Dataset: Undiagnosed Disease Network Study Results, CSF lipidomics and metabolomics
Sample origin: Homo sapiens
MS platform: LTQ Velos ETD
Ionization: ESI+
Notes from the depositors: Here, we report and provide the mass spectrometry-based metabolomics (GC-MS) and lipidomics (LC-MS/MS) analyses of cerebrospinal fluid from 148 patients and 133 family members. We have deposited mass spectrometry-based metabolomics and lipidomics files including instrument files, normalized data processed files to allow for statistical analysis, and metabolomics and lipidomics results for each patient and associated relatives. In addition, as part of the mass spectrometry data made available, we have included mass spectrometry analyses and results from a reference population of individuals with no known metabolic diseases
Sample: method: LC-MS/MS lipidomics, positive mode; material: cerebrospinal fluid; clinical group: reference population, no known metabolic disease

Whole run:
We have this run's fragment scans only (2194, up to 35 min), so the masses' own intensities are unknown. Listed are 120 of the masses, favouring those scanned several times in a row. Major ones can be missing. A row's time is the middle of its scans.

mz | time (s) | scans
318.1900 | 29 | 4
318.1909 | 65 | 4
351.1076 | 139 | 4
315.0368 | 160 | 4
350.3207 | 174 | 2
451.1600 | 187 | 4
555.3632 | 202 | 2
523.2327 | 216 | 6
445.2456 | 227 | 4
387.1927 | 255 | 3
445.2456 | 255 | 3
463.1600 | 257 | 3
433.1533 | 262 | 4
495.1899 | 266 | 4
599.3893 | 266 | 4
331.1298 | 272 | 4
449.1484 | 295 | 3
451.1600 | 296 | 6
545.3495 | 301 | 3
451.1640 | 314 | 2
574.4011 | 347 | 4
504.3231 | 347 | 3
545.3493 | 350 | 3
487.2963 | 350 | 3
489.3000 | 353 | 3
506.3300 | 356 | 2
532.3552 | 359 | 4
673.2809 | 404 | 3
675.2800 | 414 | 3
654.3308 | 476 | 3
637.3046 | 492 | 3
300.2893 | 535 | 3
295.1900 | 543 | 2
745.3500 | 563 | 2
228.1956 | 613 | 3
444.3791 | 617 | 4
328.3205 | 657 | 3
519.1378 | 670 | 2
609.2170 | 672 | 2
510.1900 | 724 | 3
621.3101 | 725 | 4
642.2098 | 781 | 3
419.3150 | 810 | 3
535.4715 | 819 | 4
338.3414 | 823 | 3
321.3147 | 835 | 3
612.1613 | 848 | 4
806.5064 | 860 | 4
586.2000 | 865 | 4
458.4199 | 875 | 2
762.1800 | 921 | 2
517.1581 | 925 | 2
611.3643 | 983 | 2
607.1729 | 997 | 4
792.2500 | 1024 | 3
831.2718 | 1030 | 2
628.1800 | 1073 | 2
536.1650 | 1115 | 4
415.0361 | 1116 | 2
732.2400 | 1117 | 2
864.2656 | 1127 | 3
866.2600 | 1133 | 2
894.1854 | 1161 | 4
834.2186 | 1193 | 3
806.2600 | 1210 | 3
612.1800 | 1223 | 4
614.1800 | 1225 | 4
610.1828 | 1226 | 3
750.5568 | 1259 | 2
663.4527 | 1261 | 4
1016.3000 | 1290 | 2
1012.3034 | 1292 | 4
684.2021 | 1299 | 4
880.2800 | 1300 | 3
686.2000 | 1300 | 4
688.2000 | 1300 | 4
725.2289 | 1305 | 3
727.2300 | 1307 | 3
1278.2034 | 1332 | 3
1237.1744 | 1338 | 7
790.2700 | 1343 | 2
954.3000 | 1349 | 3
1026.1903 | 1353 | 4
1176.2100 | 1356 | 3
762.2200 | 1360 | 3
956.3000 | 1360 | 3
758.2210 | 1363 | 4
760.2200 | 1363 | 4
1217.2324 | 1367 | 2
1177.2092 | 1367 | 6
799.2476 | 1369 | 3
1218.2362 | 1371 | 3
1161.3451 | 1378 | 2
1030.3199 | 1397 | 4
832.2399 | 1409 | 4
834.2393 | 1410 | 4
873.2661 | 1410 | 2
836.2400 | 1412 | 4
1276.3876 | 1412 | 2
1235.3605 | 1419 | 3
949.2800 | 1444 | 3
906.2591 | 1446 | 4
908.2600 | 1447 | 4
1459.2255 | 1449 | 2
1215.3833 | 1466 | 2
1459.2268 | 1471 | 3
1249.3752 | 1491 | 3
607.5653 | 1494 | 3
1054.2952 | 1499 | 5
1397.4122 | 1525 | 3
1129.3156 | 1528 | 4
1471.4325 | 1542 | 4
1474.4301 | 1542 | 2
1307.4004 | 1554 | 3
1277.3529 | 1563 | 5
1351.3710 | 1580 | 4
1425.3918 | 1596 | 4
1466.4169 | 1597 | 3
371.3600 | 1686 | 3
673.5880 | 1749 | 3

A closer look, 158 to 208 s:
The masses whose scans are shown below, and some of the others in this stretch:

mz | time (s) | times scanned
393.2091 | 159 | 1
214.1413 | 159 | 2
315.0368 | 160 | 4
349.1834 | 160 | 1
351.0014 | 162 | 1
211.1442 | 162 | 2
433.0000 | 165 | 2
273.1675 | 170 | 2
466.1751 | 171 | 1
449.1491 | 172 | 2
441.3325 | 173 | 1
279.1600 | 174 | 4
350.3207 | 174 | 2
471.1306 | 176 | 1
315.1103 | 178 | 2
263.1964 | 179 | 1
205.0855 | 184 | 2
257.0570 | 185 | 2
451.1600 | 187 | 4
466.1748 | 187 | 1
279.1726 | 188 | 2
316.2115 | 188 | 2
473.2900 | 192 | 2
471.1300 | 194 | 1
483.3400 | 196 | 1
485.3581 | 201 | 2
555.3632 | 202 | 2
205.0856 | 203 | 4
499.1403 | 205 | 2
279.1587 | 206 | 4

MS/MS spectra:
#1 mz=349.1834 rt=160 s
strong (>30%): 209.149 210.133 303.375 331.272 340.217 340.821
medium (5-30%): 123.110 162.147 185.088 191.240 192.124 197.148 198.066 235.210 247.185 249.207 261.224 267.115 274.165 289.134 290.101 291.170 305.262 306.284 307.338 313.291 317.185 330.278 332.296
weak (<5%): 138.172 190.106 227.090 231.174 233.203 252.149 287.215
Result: Tentative composition C14H30NaO8+. This ion alone may not settle the call.

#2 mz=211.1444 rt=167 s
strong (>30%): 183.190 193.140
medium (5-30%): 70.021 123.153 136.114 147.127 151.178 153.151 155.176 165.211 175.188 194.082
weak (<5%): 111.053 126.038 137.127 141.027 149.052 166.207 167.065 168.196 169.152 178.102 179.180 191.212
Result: Tentative composition C11H19N2O2+. A better scan would help confirm this. Some main peaks are unassigned, so the spectrum may be mixed.

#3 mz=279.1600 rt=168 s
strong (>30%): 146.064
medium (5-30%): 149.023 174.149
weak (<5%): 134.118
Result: Ion formula C16H23O4+; adduct and structure open. A better scan would help confirm this.

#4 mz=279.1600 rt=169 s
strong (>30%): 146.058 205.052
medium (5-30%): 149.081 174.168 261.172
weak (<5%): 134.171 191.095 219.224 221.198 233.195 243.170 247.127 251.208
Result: C16H23O4+; most likely C16H22O4 as [M+H]+. No structure assigned. Likely class: Benzene and substituted derivatives. A better scan would help confirm this.
Peaks: 149.081 = C6H13O4+

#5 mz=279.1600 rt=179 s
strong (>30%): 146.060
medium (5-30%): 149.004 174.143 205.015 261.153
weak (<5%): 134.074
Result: Ion formula C16H23O4+; adduct and structure open. A better scan would help confirm this. Some main peaks are unassigned, so the spectrum may be mixed.

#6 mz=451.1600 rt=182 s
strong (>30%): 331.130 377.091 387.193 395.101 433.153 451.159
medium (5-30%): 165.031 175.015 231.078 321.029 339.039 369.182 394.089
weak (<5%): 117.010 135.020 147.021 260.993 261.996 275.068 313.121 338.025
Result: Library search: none. Ranked ion formulas (unconfirmed): C20H29ClN2NaO6+ 0.16; C21H28N2O7P+ 0.09.

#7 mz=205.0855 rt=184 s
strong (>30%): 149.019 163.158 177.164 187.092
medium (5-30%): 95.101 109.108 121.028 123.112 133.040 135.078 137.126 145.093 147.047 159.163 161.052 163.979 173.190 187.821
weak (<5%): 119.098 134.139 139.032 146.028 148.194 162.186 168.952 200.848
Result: Tentative composition C12H13O3+. A better scan would help confirm this. Some main peaks are unassigned, so the spectrum may be mixed.

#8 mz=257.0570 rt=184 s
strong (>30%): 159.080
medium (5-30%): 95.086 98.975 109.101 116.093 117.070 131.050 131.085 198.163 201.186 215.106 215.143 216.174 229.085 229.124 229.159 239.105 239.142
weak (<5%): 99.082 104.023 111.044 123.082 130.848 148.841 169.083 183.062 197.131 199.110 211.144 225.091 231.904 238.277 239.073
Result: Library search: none. Ranked ion formulas (unconfirmed): C11H14O5P+ 0.17. Mass differences fit H3PO4 to 159.080. By mass alone: 131.085 C10H11+, 117.070 C9H9+, 95.086 C7H11+.

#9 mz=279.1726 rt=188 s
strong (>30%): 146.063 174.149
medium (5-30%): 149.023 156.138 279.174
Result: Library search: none. Ranked ion formulas (unconfirmed): C12H27N2O3S+ 0.29.

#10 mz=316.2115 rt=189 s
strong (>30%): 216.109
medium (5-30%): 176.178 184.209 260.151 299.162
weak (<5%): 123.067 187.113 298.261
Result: Ion formula C16H30NO5+; adduct and structure open. A better scan would help confirm this. Some main peaks are unassigned, so the spectrum may be mixed.

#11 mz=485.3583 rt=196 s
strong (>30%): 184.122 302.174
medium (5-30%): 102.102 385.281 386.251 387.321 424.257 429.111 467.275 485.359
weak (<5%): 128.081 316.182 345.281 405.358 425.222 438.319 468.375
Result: C26H49N2O6+; most likely C26H48N2O6 as [M+H]+. No structure assigned. A better scan would help confirm this.
Structure candidates for C26H48N2O6 [M+H]+, most likely first: CC1(C)CC(OC(=O)CCC(=O)OC2CC(C)(C)N(CCO)C(C)(C)C2)CC(C)(C)N1CCO: 0.44; CCON1C(C)(C)CC(OC(=O)CCC(=O)OC2CC(C)(C)N(OCC)C(C)(C)C2)CC1(C)C: 0.05; none of these: 0.51
Peaks: 386.251 = C20H36NO6+ (loss of C6H13N); 387.321 = C21H43N2O4+ (loss of C5H6O2); 485.359 = precursor

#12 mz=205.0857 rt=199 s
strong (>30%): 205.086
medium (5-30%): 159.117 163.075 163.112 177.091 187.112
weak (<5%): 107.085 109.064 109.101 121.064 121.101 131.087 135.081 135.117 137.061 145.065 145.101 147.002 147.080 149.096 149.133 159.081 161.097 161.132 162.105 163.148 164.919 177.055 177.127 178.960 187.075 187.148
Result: Tentative composition C12H13O3+. A better scan would help confirm this.
Peaks: 107.085 = C8H11+ (loss of C4H2O3); 109.064 = C7H9O+ (loss of C5H4O2); 121.064 = C8H9O+ (loss of C4H4O2); 121.101 = C9H13+ (loss of C3O3); 131.087 = C10H11+ (loss of C2H2O3); 135.081 = C9H11O+ (loss of C3H2O2); 137.061 = C8H9O2+ (loss of C4H4O); 145.065 = C10H9O+ (loss of C2H4O2); 147.080 = C10H11O+ (loss of C2H2O2); 149.096 = C10H13O+ (loss of C2O2); 159.081 = C11H11O+ (loss of CH2O2); 161.097 = C11H13O+ (loss of CO2); 163.075 = C10H11O2+ (loss of C2H2O); 177.055 = C10H9O3+ (loss of C2H4); 177.091 = C11H13O2+ (loss of CO); 187.075 = C12H11O2+ (loss of H2O); 205.086 = precursor

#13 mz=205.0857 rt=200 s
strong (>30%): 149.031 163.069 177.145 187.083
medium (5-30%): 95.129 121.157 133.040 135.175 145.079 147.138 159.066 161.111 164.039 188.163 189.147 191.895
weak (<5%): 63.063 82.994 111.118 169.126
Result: Tentative composition C12H13O3+. A better scan would help confirm this. Some main peaks are unassigned, so the spectrum may be mixed.

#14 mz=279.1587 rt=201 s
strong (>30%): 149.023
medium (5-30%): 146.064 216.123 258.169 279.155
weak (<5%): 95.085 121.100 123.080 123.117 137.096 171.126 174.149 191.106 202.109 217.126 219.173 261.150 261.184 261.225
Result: C16H23O4+; most likely C16H22O4 as [M+H]+. No structure assigned. Likely class: Benzene and substituted derivatives.
Peaks: 149.023 = C8H5O3+

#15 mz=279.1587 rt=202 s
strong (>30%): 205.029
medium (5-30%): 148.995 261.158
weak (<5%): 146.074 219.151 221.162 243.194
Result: Ion formula C16H23O4+; adduct and structure open. A better scan would help confirm this. Some main peaks are unassigned, so the spectrum may be mixed.

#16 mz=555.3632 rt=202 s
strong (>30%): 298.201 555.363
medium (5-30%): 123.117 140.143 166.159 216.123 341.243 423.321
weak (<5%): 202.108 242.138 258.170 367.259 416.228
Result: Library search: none. Ranked ion formulas (unconfirmed): C29H51N2O8+ 0.16. Mass differences fit C5H8O4 to 423.321. By mass alone: 140.143 C9H18N+, 123.117 C9H15+.

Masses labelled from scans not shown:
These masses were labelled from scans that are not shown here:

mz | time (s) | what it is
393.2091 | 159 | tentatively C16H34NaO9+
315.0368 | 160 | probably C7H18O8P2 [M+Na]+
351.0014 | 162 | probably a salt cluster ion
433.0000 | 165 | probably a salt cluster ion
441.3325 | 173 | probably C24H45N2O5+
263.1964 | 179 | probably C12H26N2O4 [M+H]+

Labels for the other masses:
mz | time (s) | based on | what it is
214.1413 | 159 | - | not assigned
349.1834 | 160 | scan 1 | tentatively C14H30NaO8+
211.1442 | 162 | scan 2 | tentatively C11H19N2O2+ (the spectrum may be mixed)
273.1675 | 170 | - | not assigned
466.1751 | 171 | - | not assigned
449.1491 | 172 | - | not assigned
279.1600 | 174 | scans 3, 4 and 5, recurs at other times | probably C16H22O4 [M+H]+ (perhaps background, or a peak's tail)
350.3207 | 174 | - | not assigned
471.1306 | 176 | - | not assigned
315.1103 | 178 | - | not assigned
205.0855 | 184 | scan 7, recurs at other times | tentatively C12H13O3+ (the spectrum may be mixed) (perhaps background, or a peak's tail)
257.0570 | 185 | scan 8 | not assigned
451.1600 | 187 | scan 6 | not assigned
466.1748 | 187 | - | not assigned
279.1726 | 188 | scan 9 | not assigned
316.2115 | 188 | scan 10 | probably C16H30NO5+ (the spectrum may be mixed)
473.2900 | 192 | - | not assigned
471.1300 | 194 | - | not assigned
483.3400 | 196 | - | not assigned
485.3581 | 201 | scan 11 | probably C26H48N2O6 [M+H]+
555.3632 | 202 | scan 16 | not assigned
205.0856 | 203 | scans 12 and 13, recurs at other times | tentatively C12H13O3+ (perhaps background, or a peak's tail)
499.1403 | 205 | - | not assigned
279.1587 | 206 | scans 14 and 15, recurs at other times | probably C16H22O4 [M+H]+ (perhaps background, or a peak's tail)